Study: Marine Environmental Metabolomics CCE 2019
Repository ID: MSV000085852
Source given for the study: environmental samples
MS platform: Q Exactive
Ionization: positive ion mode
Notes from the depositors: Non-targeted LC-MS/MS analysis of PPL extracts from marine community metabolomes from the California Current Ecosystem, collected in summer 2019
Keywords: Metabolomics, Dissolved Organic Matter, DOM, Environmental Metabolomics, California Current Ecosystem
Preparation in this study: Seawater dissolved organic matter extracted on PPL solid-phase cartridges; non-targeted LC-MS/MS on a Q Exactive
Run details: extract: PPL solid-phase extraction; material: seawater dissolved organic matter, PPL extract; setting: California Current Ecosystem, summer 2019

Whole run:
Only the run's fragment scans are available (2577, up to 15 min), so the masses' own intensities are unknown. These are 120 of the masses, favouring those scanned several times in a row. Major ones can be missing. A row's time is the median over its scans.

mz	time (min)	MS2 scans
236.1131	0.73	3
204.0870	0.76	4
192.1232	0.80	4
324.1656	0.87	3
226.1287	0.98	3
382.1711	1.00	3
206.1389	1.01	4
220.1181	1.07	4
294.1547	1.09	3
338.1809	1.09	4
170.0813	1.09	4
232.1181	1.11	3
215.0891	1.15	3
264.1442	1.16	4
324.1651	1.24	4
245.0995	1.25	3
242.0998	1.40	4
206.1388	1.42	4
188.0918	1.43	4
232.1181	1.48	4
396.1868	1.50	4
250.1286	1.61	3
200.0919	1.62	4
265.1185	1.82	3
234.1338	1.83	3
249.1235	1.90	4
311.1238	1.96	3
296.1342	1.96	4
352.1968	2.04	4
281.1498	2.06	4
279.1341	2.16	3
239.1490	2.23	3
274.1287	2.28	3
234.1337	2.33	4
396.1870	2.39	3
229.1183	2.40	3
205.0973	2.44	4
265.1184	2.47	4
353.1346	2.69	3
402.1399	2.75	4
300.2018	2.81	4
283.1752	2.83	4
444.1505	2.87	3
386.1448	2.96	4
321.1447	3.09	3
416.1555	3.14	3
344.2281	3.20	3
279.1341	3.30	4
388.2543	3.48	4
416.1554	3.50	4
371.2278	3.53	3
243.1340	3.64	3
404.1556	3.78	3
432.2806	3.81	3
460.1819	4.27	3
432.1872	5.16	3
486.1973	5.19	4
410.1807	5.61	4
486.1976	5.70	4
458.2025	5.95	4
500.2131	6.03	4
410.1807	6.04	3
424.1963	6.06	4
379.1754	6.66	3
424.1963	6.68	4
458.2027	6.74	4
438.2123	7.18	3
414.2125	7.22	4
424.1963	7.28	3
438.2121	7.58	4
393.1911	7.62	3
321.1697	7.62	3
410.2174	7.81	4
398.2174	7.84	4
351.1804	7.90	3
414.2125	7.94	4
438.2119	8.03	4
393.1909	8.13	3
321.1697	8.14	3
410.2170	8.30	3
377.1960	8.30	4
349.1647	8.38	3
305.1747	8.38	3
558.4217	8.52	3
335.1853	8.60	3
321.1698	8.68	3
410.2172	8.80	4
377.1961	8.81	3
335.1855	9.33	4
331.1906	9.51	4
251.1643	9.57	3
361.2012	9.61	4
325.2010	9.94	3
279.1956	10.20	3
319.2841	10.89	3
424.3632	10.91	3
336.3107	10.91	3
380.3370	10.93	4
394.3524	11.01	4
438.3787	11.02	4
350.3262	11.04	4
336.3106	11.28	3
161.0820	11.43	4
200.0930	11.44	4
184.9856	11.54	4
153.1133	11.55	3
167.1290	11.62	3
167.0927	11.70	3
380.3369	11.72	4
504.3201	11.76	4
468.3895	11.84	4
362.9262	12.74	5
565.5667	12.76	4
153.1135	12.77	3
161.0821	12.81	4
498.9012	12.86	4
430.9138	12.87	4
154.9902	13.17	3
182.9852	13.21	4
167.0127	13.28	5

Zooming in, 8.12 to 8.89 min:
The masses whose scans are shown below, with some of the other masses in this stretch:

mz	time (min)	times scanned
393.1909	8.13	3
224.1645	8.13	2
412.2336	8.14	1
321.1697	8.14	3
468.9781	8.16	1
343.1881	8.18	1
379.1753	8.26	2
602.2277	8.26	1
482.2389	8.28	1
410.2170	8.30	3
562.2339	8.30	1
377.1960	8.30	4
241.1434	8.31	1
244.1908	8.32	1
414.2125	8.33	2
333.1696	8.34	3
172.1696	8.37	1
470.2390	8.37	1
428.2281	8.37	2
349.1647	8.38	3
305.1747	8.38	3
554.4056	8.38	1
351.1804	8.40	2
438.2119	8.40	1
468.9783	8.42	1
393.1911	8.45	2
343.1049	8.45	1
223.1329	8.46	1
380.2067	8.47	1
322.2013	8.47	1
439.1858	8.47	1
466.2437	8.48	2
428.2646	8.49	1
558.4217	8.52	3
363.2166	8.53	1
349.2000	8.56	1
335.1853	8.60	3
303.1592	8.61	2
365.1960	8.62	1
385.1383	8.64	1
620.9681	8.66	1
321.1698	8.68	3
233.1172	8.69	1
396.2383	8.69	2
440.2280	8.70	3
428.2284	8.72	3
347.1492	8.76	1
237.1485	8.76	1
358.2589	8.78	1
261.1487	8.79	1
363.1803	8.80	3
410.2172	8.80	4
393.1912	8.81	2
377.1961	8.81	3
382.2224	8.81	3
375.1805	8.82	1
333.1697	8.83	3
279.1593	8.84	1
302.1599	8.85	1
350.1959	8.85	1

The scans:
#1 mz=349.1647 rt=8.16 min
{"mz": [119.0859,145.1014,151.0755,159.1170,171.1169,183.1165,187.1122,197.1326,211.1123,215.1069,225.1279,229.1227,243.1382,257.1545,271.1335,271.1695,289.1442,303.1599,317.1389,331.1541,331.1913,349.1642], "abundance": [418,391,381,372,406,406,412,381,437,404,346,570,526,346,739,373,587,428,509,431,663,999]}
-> Ion formula C19H25O6+; adduct and structure open. Estimated probability 1.00.
Assigned peaks:
349.1642 C19H25O6+ precursor
331.1541 C19H23O5+ loss of H2O
317.1389 C18H21O5+ loss of CH4O
303.1599 C18H23O4+ loss of CH2O2
289.1442 C17H21O4+ loss of C2H4O2
271.1695 C18H23O2+ loss of CH2O4
271.1335 C17H19O3+ loss of C2H6O3
257.1545 C17H21O2+ loss of C2H4O4
243.1382 C16H19O2+ loss of C3H6O4
229.1227 C15H17O2+ loss of C4H8O4
225.1279 C16H17O+ loss of C3H8O5
215.1069 C14H15O2+ loss of C5H10O4
211.1123 C15H15O+ loss of C4H10O5
197.1326 C15H17+ loss of C4H8O6
187.1122 C13H15O+ loss of C6H10O5
183.1165 C14H15+ loss of C5H10O6
171.1169 C13H15+ loss of C6H10O6
159.1170 C12H15+ loss of C7H10O6
151.0755 C9H11O2+ loss of C10H14O4
145.1014 C11H13+
119.0859 C9H11+

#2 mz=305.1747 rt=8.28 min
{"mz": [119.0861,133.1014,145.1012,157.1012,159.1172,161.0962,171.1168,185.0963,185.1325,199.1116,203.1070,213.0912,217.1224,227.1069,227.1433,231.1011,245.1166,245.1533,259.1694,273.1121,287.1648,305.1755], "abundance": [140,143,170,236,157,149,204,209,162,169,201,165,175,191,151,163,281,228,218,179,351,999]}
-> Ion formula C18H25O4+; adduct and structure open. Estimated probability 1.00.
Assigned peaks:
305.1755 C18H25O4+ precursor
287.1648 C18H23O3+ loss of H2O
259.1694 C17H23O2+ loss of CH2O2
227.1433 C16H19O+ loss of C2H6O3
227.1069 C15H15O2+
217.1224 C14H17O2+ loss of C4H8O2
203.1070 C13H15O2+ loss of C5H10O2
199.1116 C14H15O+ loss of C4H10O3
185.1325 C14H17+ loss of C4H8O4
185.0963 C13H13O+ loss of C5H12O3
171.1168 C13H15+ loss of C5H10O4
161.0962 C11H13O+ loss of C7H12O3
159.1172 C12H15+ loss of C6H10O4
157.1012 C12H13+ loss of C6H12O4
145.1012 C11H13+ loss of C7H12O4
133.1014 C10H13+ loss of C8H12O4
119.0861 C9H11+ loss of C9H14O4

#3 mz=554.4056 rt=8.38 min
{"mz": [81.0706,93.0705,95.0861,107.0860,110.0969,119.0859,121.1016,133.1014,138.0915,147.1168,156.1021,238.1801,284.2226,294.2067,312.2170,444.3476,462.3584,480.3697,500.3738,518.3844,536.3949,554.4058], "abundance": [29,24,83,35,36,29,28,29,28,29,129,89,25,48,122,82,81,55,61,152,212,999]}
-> Likely formula C31H55NO7 ([M+H]+, ion C31H56NO7+). Estimated probability 0.89.
Assigned peaks:
554.4058 C31H56NO7+ precursor
536.3949 C31H54NO6+ loss of H2O
518.3844 C31H52NO5+ loss of 2 H2O
500.3738 C31H50NO4+ loss of 3 H2O
480.3697 C28H50NO5+ loss of C3H6O2
462.3584 C28H48NO4+ loss of C3H8O3
444.3476 C28H46NO3+
312.2170 C17H30NO4+
294.2067 C17H28NO3+
284.2226 C16H30NO3+
238.1801 C14H24NO2+
156.1021 C8H14NO2+
147.1168 C11H15+
138.0915 C8H12NO+
133.1014 C10H13+
121.1016 C9H13+
119.0859 C9H11+
110.0969 C7H12N+
107.0860 C8H11+
95.0861 C7H11+
93.0705 C7H9+
81.0706 C6H9+

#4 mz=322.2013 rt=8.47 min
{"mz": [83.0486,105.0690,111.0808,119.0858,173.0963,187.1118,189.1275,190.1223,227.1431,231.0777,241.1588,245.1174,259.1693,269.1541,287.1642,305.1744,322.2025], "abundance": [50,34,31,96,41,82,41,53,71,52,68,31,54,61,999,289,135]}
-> Likely formula C18H24O4 ([M+NH4]+, ion C18H28NO4+). Estimated probability 0.97.
Chance of each structure for C18H24O4 [M+NH4]+:
14% CC1=CC(=O)C(C)(CCC(=O)O)C2C3CC4CC12CC4(C)O3
13% CC(C=CC1(O)C(C)=C(C2CC2)C(=O)CC1(C)C)=CC(=O)O
6% C=CCC1=C(C)C(O)(C=CC(C)=CC(=O)O)C(C)(C)CC1=O
6% CC12CCC34CC3(CC(=O)O)C(=O)CCC4C1(C)CCC2=O
61% something else
Assigned peaks:
322.2025 C18H28NO4+ precursor
305.1744 C18H25O4+ loss of NH3
287.1642 C18H23O3+ loss of H2O + NH3
269.1541 C18H21O2+ loss of 2 H2O + NH3
259.1693 C17H23O2+ loss of CH5NO2
241.1588 C17H21O+
227.1431 C16H19O+
190.1223 C12H16NO+ loss of C6H12O3
189.1275 C13H17O+ loss of C5H11NO3
187.1118 C13H15O+ loss of C5H13NO3
173.0963 C12H13O+ loss of C6H15NO3
119.0858 C9H11+
83.0486 C5H7O+

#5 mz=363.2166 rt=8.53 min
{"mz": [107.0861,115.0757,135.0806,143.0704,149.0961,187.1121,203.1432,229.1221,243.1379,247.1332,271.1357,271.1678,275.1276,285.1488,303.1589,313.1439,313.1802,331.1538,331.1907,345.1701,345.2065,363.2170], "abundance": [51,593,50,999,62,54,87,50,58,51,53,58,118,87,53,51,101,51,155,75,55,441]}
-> Ion formula C21H31O5+; adduct and structure open. Estimated probability 1.00.
Assigned peaks:
363.2170 C21H31O5+ precursor
345.2065 C21H29O4+ loss of H2O
331.1907 C20H27O4+ loss of CH4O
313.1802 C20H25O3+
303.1589 C18H23O4+ loss of C3H8O
285.1488 C18H21O3+
275.1276 C16H19O4+ loss of C5H12O
247.1332 C15H19O3+ loss of C6H12O2
243.1379 C16H19O2+ loss of C5H12O3
229.1221 C15H17O2+ loss of C6H14O3
203.1432 C14H19O+ loss of C7H12O4
187.1121 C13H15O+ loss of C8H16O4
149.0961 C10H13O+
143.0704 C7H11O3+
135.0806 C9H11O+
115.0757 C6H11O2+
107.0861 C8H11+

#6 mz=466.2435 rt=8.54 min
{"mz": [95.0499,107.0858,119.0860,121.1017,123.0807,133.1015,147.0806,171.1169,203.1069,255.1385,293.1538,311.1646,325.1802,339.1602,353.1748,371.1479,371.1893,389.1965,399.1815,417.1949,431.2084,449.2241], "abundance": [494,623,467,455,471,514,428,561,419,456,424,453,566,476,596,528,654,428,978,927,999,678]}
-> Likely formula C24H32O8 ([M+NH4]+, ion C24H36NO8+). Estimated probability 0.95.
Assigned peaks:
431.2084 C24H31O7+ loss of H2O + NH3
399.1815 C23H27O6+
389.1965 C22H29O6+ loss of C2H7NO2
353.1748 C22H25O4+
339.1602 C21H23O4+
325.1802 C21H25O3+
255.1385 C17H19O2+
203.1069 C13H15O2+
171.1169 C13H15+
147.0806 C10H11O+
133.1015 C10H13+
123.0807 C8H11O+
121.1017 C9H13+
119.0860 C9H11+
107.0858 C8H11+
95.0499 C6H7O+

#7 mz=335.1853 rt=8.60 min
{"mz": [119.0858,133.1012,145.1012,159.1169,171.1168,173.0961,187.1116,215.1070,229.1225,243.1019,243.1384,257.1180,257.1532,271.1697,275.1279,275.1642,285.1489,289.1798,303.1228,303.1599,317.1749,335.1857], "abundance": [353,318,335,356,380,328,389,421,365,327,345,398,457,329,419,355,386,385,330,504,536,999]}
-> Ion formula C19H27O5+; adduct and structure open. Estimated probability 1.00.
Assigned peaks:
335.1857 C19H27O5+ precursor
317.1749 C19H25O4+ loss of H2O
303.1599 C18H23O4+ loss of CH4O
289.1798 C18H25O3+ loss of CH2O2
285.1489 C18H21O3+
275.1642 C17H23O3+ loss of C2H4O2
275.1279 C16H19O4+ loss of C3H8O
271.1697 C18H23O2+ loss of CH2O2 + H2O
257.1180 C16H17O3+
243.1384 C16H19O2+ loss of C3H8O3
229.1225 C15H17O2+ loss of C4H10O3
215.1070 C14H15O2+ loss of C5H12O3
187.1116 C13H15O+ loss of C6H12O4
173.0961 C12H13O+ loss of C7H14O4
171.1168 C13H15+ loss of C6H12O5
159.1169 C12H15+ loss of C7H12O5
145.1012 C11H13+ loss of C8H14O5
133.1012 C10H13+
119.0858 C9H11+

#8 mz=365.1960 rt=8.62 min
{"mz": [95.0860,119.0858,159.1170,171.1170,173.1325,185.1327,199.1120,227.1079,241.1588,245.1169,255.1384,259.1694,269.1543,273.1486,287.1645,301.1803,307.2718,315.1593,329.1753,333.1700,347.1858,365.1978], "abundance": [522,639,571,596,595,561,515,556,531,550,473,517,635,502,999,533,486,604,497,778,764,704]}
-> Ion formula C20H29O6+; adduct and structure open. Estimated probability 1.00.
Assigned peaks:
365.1978 C20H29O6+ precursor
347.1858 C20H27O5+ loss of H2O
333.1700 C19H25O5+ loss of CH4O
329.1753 C20H25O4+ loss of 2 H2O
315.1593 C19H23O4+
301.1803 C19H25O3+ loss of CH2O2 + H2O
287.1645 C18H23O3+ loss of C2H6O3
273.1486 C17H21O3+ loss of C3H8O3
269.1543 C18H21O2+
259.1694 C17H23O2+ loss of C3H6O4
255.1384 C17H19O2+
241.1588 C17H21O+ loss of C3H8O5
199.1120 C14H15O+ loss of C6H14O5
185.1327 C14H17+ loss of C6H12O6
173.1325 C13H17+ loss of C7H12O6
171.1170 C13H15+ loss of C7H14O6
159.1170 C12H15+
119.0858 C9H11+
95.0860 C7H11+

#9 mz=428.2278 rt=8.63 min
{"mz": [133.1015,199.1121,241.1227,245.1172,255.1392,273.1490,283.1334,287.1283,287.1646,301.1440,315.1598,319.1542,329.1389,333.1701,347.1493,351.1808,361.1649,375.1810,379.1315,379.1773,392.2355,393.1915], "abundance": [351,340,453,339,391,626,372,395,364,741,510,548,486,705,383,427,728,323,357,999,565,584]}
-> Likely formula C21H30O8 ([M+NH4]+, ion C21H34NO8+). Estimated probability 0.95.
Assigned peaks:
393.1915 C21H29O7+ loss of H2O + NH3
379.1773 C20H27O7+
375.1810 C21H27O6+ loss of 2 H2O + NH3
361.1649 C20H25O6+
351.1808 C19H27O6+ loss of C2H7NO2
347.1493 C19H23O6+
333.1701 C19H25O5+
329.1389 C19H21O5+
319.1542 C18H23O5+
315.1598 C19H23O4+
301.1440 C18H21O4+
287.1646 C18H23O3+
283.1334 C18H19O3+
199.1121 C14H15O+
133.1015 C10H13+

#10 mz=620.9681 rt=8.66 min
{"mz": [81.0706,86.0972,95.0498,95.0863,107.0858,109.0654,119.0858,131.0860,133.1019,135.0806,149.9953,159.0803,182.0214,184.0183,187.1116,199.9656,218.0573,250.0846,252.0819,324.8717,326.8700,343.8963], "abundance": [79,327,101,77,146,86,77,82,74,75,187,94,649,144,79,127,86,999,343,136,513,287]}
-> By mass alone: 133.1019 C10H13+, 131.0860 C10H11+, 119.0858 C9H11+, 109.0654 C7H9O+, 107.0858 C8H11+, 95.0863 C7H11+, 95.0498 C6H7O+, 86.0972 C5H12N+, 81.0706 C6H9+.

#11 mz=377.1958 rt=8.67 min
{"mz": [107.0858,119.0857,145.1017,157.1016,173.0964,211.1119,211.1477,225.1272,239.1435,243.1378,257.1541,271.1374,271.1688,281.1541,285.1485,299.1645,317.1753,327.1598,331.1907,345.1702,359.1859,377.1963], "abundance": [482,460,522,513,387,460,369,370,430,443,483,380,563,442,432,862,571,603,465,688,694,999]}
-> Ion formula C21H29O6+; adduct and structure open. Estimated probability 1.00.
Assigned peaks:
377.1963 C21H29O6+ precursor
359.1859 C21H27O5+ loss of H2O
345.1702 C20H25O5+ loss of CH4O
331.1907 C20H27O4+ loss of CH2O2
327.1598 C20H23O4+
317.1753 C19H25O4+ loss of C2H4O2
299.1645 C19H23O3+ loss of C2H6O3
285.1485 C18H21O3+ loss of C3H8O3
281.1541 C19H21O2+
257.1541 C17H21O2+ loss of C4H8O4
243.1378 C16H19O2+ loss of C5H10O4
239.1435 C17H19O+ loss of C4H10O5
225.1272 C16H17O+ loss of C5H12O5
211.1119 C15H15O+ loss of C6H14O5
173.0964 C12H13O+
157.1016 C12H13+
145.1017 C11H13+
119.0857 C9H11+
107.0858 C8H11+

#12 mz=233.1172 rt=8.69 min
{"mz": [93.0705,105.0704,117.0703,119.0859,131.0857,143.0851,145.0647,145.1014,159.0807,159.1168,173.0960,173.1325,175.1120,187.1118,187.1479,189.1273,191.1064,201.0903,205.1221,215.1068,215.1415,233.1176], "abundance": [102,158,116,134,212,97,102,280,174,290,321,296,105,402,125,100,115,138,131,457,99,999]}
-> Ion formula C14H17O3+; adduct and structure open. Estimated probability 1.00.
Assigned peaks:
233.1176 C14H17O3+ precursor
215.1068 C14H15O2+ loss of H2O
205.1221 C13H17O2+ loss of CO
191.1064 C12H15O2+ loss of C2H2O
189.1273 C13H17O+ loss of CO2
187.1118 C13H15O+ loss of CH2O2
175.1120 C12H15O+ loss of C2H2O2
173.0960 C12H13O+ loss of C2H4O2
159.1168 C12H15+ loss of C2H2O3
159.0807 C11H11O+ loss of C3H6O2
145.1014 C11H13+ loss of C3H4O3
145.0647 C10H9O+ loss of C4H8O2
143.0851 C11H11+ loss of C3H6O3
131.0857 C10H11+ loss of C4H6O3
119.0859 C9H11+ loss of C5H6O3
117.0703 C9H9+ loss of C5H8O3
105.0704 C8H9+ loss of C6H8O3
93.0705 C7H9+ loss of C7H8O3

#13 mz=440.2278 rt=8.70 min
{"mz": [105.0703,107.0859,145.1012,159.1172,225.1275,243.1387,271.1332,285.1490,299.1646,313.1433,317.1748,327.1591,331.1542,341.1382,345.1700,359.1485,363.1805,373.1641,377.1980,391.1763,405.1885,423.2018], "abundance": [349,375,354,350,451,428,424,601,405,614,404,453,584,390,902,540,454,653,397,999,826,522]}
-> Likely formula C22H30O8 ([M+NH4]+, ion C22H34NO8+). Estimated probability 0.94.
Assigned peaks:
423.2018 C22H31O8+ loss of NH3
391.1763 C21H27O7+
377.1980 C21H29O6+ loss of CH5NO2
363.1805 C20H27O6+ loss of C2H7NO2
359.1485 C20H23O6+
345.1700 C20H25O5+
341.1382 C20H21O5+
331.1542 C19H23O5+
327.1591 C20H23O4+
317.1748 C19H25O4+ loss of C3H9NO4
313.1433 C19H21O4+
299.1646 C19H23O3+
243.1387 C16H19O2+ loss of C6H15NO6
225.1275 C16H17O+
159.1172 C12H15+
145.1012 C11H13+
107.0859 C8H11+
105.0703 C8H9+

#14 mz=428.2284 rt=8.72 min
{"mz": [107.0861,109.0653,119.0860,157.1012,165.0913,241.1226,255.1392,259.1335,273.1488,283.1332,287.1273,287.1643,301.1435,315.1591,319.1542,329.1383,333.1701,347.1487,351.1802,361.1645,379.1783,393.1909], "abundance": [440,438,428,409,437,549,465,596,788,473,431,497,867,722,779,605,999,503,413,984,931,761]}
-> Likely formula C21H30O8 ([M+NH4]+, ion C21H34NO8+). Estimated probability 0.96.
Assigned peaks:
393.1909 C21H29O7+ loss of H2O + NH3
361.1645 C20H25O6+
351.1802 C19H27O6+ loss of C2H7NO2
347.1487 C19H23O6+
333.1701 C19H25O5+
329.1383 C19H21O5+
319.1542 C18H23O5+
315.1591 C19H23O4+
301.1435 C18H21O4+
287.1643 C18H23O3+
283.1332 C18H19O3+
165.0913 C10H13O2+
157.1012 C12H13+
119.0860 C9H11+
109.0653 C7H9O+
107.0861 C8H11+

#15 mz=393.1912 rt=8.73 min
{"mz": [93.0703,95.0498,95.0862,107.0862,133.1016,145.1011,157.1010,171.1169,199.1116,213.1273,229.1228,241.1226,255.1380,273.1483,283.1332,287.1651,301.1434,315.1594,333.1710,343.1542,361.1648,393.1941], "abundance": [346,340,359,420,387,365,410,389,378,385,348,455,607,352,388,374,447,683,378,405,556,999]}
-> Ion formula C21H29O7+; adduct and structure open. Estimated probability 1.00.
Assigned peaks:
393.1941 C21H29O7+ precursor
361.1648 C20H25O6+ loss of CH4O
343.1542 C20H23O5+
333.1710 C19H25O5+ loss of C2H4O2
315.1594 C19H23O4+ loss of C2H6O3
301.1434 C18H21O4+ loss of C3H8O3
287.1651 C18H23O3+ loss of C3H6O4
283.1332 C18H19O3+
273.1483 C17H21O3+ loss of C4H8O4
255.1380 C17H19O2+ loss of C4H10O5
241.1226 C16H17O2+ loss of C5H12O5
229.1228 C15H17O2+ loss of C6H12O5
213.1273 C15H17O+ loss of C6H12O6
199.1116 C14H15O+ loss of C7H14O6
171.1169 C13H15+
157.1010 C12H13+
145.1011 C11H13+
133.1016 C10H13+
107.0862 C8H11+
95.0862 C7H11+
95.0498 C6H7O+
93.0703 C7H9+

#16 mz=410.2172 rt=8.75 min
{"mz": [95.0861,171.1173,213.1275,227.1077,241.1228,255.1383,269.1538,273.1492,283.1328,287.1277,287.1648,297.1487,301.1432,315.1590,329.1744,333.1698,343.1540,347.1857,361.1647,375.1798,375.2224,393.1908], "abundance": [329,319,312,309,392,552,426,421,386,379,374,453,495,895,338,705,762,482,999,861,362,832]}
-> Likely formula C21H28O7 ([M+NH4]+, ion C21H32NO7+). Estimated probability 0.96.
Assigned peaks:
393.1908 C21H29O7+ loss of NH3
375.1798 C21H27O6+ loss of H2O + NH3
361.1647 C20H25O6+
347.1857 C20H27O5+ loss of CH5NO2
343.1540 C20H23O5+
333.1698 C19H25O5+ loss of C2H7NO2
329.1744 C20H25O4+
315.1590 C19H23O4+
301.1432 C18H21O4+
297.1487 C19H21O3+
287.1648 C18H23O3+ loss of C3H9NO4
283.1328 C18H19O3+
273.1492 C17H21O3+ loss of C4H11NO4
269.1538 C18H21O2+
213.1275 C15H17O+ loss of C6H15NO6
171.1173 C13H15+
95.0861 C7H11+

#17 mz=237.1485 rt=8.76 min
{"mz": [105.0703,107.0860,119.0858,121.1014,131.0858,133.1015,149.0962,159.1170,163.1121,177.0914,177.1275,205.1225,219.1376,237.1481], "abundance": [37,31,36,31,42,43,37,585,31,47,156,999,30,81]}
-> Likely formula C14H20O3 ([M+H]+, ion C14H21O3+). Estimated probability 0.94.
Assigned peaks:
237.1481 C14H21O3+ precursor
205.1225 C13H17O2+ loss of CH4O
177.1275 C12H17O+ loss of C2H4O2
177.0914 C11H13O2+ loss of C3H8O
159.1170 C12H15+ loss of C2H6O3
133.1015 C10H13+ loss of C4H8O3
131.0858 C10H11+ loss of C4H10O3

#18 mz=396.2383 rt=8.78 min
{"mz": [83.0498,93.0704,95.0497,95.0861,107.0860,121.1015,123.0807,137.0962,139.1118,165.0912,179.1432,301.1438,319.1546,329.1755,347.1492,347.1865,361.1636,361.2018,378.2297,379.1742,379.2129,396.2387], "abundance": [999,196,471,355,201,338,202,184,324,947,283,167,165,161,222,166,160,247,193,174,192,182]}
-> Ion formula C21H34NO6+; adduct and structure open. Estimated probability 1.00.
Assigned peaks:
396.2387 C21H34NO6+ precursor
379.2129 C21H31O6+ loss of NH3
378.2297 C21H32NO5+ loss of H2O
361.2018 C21H29O5+ loss of H2O + NH3
347.1865 C20H27O5+
329.1755 C20H25O4+
319.1546 C18H23O5+
301.1438 C18H21O4+
179.1432 C12H19O+
165.0912 C10H13O2+
139.1118 C9H15O+
137.0962 C9H13O+
123.0807 C8H11O+
121.1015 C9H13+
107.0860 C8H11+
95.0861 C7H11+
95.0497 C6H7O+
93.0704 C7H9+
83.0498 C5H7O+

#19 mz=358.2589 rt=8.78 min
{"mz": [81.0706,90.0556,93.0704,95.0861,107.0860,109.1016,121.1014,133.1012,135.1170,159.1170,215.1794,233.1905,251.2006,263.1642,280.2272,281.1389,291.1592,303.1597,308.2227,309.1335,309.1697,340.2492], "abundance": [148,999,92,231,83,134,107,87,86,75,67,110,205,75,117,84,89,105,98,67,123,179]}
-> Likely formula C19H35NO5 ([M+H]+, ion C19H36NO5+). Estimated probability 0.94.
Assigned peaks:
340.2492 C19H34NO4+ loss of H2O
308.2227 C18H30NO3+
280.2272 C17H30NO2+ loss of C2H6O3
263.1642 C16H23O3+
251.2006 C16H27O2+ loss of C3H9NO3
233.1905 C16H25O+
215.1794 C16H23+
159.1170 C12H15+
135.1170 C10H15+
133.1012 C10H13+
121.1014 C9H13+
109.1016 C8H13+
107.0860 C8H11+
95.0861 C7H11+
93.0704 C7H9+
90.0556 C3H8NO2+
81.0706 C6H9+

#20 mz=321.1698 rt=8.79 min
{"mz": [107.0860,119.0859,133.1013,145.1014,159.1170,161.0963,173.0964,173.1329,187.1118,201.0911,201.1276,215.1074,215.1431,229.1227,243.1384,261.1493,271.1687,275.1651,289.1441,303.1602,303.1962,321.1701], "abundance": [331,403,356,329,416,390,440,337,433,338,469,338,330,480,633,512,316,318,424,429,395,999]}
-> Likely formula C18H24O5 ([M+H]+, ion C18H25O5+). Estimated probability 0.86.
Assigned peaks:
321.1701 C18H25O5+ precursor
303.1602 C18H23O4+ loss of H2O
289.1441 C17H21O4+ loss of CH4O
275.1651 C17H23O3+ loss of CH2O2
261.1493 C16H21O3+ loss of C2H4O2
243.1384 C16H19O2+ loss of C2H6O3
229.1227 C15H17O2+ loss of C3H8O3
215.1431 C15H19O+ loss of C3H6O4
215.1074 C14H15O2+ loss of C4H10O3
201.1276 C14H17O+ loss of C4H8O4
201.0911 C13H13O2+ loss of C5H12O3
187.1118 C13H15O+ loss of C5H10O4
173.1329 C13H17+ loss of C5H8O5
173.0964 C12H13O+ loss of C6H12O4
161.0963 C11H13O+ loss of C7H12O4
159.1170 C12H15+ loss of C6H10O5
145.1014 C11H13+ loss of C7H12O5
133.1013 C10H13+ loss of C8H12O5
119.0859 C9H11+
107.0860 C8H11+

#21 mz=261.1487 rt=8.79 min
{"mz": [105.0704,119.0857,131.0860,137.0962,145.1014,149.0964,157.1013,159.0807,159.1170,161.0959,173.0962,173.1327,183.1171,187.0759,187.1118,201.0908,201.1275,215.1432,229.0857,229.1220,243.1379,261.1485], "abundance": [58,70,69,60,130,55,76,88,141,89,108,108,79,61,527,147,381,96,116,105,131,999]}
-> Ion formula C16H21O3+; adduct and structure open. Estimated probability 1.00.
Assigned peaks:
261.1485 C16H21O3+ precursor
243.1379 C16H19O2+ loss of H2O
215.1432 C15H19O+ loss of CH2O2
201.1275 C14H17O+ loss of C2H4O2
201.0908 C13H13O2+ loss of C3H8O
187.1118 C13H15O+ loss of C3H6O2
187.0759 C12H11O2+ loss of C4H10O
183.1171 C14H15+ loss of C2H6O3
173.1327 C13H17+ loss of C3H4O3
173.0962 C12H13O+ loss of C4H8O2
161.0959 C11H13O+ loss of C5H8O2
159.1170 C12H15+ loss of C4H6O3
159.0807 C11H11O+ loss of C5H10O2
157.1013 C12H13+ loss of C4H8O3
149.0964 C10H13O+ loss of C6H8O2
145.1014 C11H13+ loss of C5H8O3
137.0962 C9H13O+ loss of C7H8O2
131.0860 C10H11+ loss of C6H10O3
119.0857 C9H11+ loss of C7H10O3
105.0704 C8H9+ loss of C8H12O3

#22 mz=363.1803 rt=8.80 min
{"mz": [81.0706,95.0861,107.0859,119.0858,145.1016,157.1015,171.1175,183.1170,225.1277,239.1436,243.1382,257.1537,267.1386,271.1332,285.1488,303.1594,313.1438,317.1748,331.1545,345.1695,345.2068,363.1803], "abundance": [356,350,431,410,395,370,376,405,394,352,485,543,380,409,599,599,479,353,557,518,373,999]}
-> Likely formula C20H26O6 ([M+H]+, ion C20H27O6+). Estimated probability 0.84.
Assigned peaks:
363.1803 C20H27O6+ precursor
345.1695 C20H25O5+ loss of H2O
331.1545 C19H23O5+ loss of CH4O
317.1748 C19H25O4+ loss of CH2O2
313.1438 C19H21O4+
303.1594 C18H23O4+ loss of C2H4O2
285.1488 C18H21O3+ loss of C2H6O3
271.1332 C17H19O3+ loss of C3H8O3
267.1386 C18H19O2+
257.1537 C17H21O2+ loss of C3H6O4
243.1382 C16H19O2+ loss of C4H8O4
239.1436 C17H19O+ loss of C3H8O5
225.1277 C16H17O+ loss of C4H10O5
183.1170 C14H15+ loss of C6H12O6
171.1175 C13H15+ loss of C7H12O6
157.1015 C12H13+
145.1016 C11H13+
119.0858 C9H11+
107.0859 C8H11+
95.0861 C7H11+
81.0706 C6H9+

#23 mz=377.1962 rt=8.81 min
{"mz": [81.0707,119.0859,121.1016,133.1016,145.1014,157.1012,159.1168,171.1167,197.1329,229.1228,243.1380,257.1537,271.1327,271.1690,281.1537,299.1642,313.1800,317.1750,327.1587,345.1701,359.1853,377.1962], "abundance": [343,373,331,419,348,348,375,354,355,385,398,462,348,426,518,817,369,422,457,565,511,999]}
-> Likely formula C21H28O6 ([M+H]+, ion C21H29O6+). Estimated probability 0.86.
Assigned peaks:
377.1962 C21H29O6+ precursor
359.1853 C21H27O5+ loss of H2O
345.1701 C20H25O5+ loss of CH4O
327.1587 C20H23O4+
317.1750 C19H25O4+ loss of C2H4O2
313.1800 C20H25O3+ loss of CH2O2 + H2O
299.1642 C19H23O3+ loss of C2H6O3
281.1537 C19H21O2+
271.1690 C18H23O2+ loss of C3H6O4
271.1327 C17H19O3+ loss of C4H10O3
257.1537 C17H21O2+ loss of C4H8O4
243.1380 C16H19O2+ loss of C5H10O4
229.1228 C15H17O2+ loss of C6H12O4
197.1329 C15H17+ loss of C6H12O6
171.1167 C13H15+
159.1168 C12H15+
157.1012 C12H13+
145.1014 C11H13+
133.1016 C10H13+
121.1016 C9H13+
119.0859 C9H11+
81.0707 C6H9+

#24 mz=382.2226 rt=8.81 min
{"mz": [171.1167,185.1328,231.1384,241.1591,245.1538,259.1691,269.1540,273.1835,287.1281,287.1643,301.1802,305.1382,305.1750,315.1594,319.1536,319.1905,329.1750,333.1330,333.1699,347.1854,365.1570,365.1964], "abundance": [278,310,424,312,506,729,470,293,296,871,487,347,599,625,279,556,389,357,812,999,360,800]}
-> Likely formula C20H28O6 ([M+NH4]+, ion C20H32NO6+). Estimated probability 0.98.
Assigned peaks:
365.1964 C20H29O6+ loss of NH3
347.1854 C20H27O5+ loss of H2O + NH3
333.1699 C19H25O5+
329.1750 C20H25O4+ loss of 2 H2O + NH3
319.1905 C19H27O4+ loss of CH5NO2
315.1594 C19H23O4+
305.1750 C18H25O4+ loss of C2H7NO2
305.1382 C17H21O5+
301.1802 C19H25O3+
287.1643 C18H23O3+
287.1281 C17H19O4+
269.1540 C18H21O2+
259.1691 C17H23O2+ loss of C3H9NO4
245.1538 C16H21O2+ loss of C4H11NO4
241.1591 C17H21O+
231.1384 C15H19O2+ loss of C5H13NO4
185.1328 C14H17+ loss of C6H15NO6
171.1167 C13H15+

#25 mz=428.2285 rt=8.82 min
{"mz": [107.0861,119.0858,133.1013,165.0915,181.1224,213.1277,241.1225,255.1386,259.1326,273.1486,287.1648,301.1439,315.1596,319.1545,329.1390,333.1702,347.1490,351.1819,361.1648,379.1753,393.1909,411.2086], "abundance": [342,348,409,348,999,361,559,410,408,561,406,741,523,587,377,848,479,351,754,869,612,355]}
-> Likely formula C21H30O8 ([M+NH4]+, ion C21H34NO8+). Estimated probability 0.94.
Assigned peaks:
393.1909 C21H29O7+ loss of H2O + NH3
379.1753 C20H27O7+
361.1648 C20H25O6+
351.1819 C19H27O6+ loss of C2H7NO2
347.1490 C19H23O6+
333.1702 C19H25O5+
329.1390 C19H21O5+
319.1545 C18H23O5+
315.1596 C19H23O4+
301.1439 C18H21O4+
287.1648 C18H23O3+
213.1277 C15H17O+
181.1224 C11H17O2+
165.0915 C10H13O2+
133.1013 C10H13+
119.0858 C9H11+
107.0861 C8H11+

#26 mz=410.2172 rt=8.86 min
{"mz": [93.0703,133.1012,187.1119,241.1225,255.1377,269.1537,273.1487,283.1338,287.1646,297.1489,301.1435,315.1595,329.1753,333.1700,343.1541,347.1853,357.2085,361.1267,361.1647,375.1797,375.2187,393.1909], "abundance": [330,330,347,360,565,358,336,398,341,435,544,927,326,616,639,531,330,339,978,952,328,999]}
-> Likely formula C21H28O7 ([M+NH4]+, ion C21H32NO7+). Estimated probability 0.98.
Assigned peaks:
393.1909 C21H29O7+ loss of NH3
361.1647 C20H25O6+
347.1853 C20H27O5+ loss of CH5NO2
343.1541 C20H23O5+
333.1700 C19H25O5+ loss of C2H7NO2
329.1753 C20H25O4+
315.1595 C19H23O4+
301.1435 C18H21O4+
297.1489 C19H21O3+
287.1646 C18H23O3+ loss of C3H9NO4
283.1338 C18H19O3+
273.1487 C17H21O3+ loss of C4H11NO4
269.1537 C18H21O2+
187.1119 C13H15O+
133.1012 C10H13+
93.0703 C7H9+

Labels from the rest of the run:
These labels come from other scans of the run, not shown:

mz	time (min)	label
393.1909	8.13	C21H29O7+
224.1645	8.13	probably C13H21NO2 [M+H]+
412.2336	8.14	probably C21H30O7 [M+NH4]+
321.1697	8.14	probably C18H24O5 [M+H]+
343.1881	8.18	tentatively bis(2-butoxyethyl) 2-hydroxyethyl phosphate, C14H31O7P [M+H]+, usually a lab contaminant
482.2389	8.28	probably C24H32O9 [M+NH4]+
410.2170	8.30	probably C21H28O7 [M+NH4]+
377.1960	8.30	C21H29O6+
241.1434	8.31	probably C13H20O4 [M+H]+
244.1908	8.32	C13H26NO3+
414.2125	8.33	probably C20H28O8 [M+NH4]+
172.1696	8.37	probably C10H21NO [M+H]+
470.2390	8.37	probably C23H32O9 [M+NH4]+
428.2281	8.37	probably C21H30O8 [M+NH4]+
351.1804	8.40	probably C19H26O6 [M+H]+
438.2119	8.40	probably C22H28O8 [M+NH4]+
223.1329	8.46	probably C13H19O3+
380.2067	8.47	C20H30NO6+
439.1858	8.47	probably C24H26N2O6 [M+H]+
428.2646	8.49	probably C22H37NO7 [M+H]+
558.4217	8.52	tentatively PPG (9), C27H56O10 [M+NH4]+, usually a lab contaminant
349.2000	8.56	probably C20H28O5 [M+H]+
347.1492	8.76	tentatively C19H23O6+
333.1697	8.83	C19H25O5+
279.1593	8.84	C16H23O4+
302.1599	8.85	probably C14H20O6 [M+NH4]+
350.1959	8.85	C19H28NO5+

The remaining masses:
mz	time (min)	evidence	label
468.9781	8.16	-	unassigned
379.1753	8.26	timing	probably [M+H-H2O]+ of the molecule that gives 414.2125 (C20H28O8)
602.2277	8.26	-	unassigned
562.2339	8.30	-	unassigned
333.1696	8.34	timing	probably [M+H-H2O]+ of the molecule that gives 351.1804 (C19H26O6)
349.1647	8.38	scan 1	C19H25O6+
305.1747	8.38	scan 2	C18H25O4+
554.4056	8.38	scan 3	probably C31H55NO7 [M+H]+
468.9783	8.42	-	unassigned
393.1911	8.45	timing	probably [M+H-H2O]+ of the molecule that gives 428.2281 (C21H30O8)
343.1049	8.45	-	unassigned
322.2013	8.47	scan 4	probably C18H24O4 [M+NH4]+
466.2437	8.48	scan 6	probably C24H32O8 [M+NH4]+
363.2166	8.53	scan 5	C21H31O5+
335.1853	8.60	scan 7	C19H27O5+
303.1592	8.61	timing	probably [M+H-H2O]+ of the molecule that gives 321.1698 (C18H24O5)
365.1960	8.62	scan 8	C20H29O6+
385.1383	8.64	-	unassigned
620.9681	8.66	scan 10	unassigned
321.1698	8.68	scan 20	probably C18H24O5 [M+H]+
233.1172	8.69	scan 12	C14H17O3+
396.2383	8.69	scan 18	C21H34NO6+
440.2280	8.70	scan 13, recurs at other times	probably C22H30O8 [M+NH4]+ (perhaps background, or a peak's tail)
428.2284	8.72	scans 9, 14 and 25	probably C21H30O8 [M+NH4]+
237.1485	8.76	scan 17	probably C14H20O3 [M+H]+
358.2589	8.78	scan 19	probably C19H35NO5 [M+H]+
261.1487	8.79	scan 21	C16H21O3+
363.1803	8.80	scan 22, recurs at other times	probably C20H26O6 [M+H]+ (perhaps background, or a peak's tail)
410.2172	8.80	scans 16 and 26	probably C21H28O7 [M+NH4]+
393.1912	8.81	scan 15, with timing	probably [M+H]+ of the molecule that gives 410.2172 (C21H28O7)
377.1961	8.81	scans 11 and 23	probably C21H28O6 [M+H]+
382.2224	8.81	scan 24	probably C20H28O6 [M+NH4]+
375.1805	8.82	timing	probably [M+H-H2O]+ of the molecule that gives 410.2172 (C21H28O7)

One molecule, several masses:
- At 8.33 min, 2 masses probably come from one molecule, C20H28O8: 414.2125 [M+NH4]+ and 379.1753 [M+H-H2O]+.
- At 8.37 min, 2 masses probably come from one molecule, C21H30O8: 428.2281 [M+NH4]+ and 393.1911 [M+H-H2O]+.
- At 8.40 min, 2 masses probably come from one molecule, C19H26O6: 351.1804 [M+H]+ and 333.1696 [M+H-H2O]+.
- At 8.68 min, 2 masses probably come from one molecule, C18H24O5: 321.1698 [M+H]+ and 303.1592 [M+H-H2O]+.
- At 8.80 min, 3 masses probably come from one molecule, C21H28O7: 410.2172 [M+NH4]+, 393.1912 [M+H]+ and 375.1805 [M+H-H2O]+.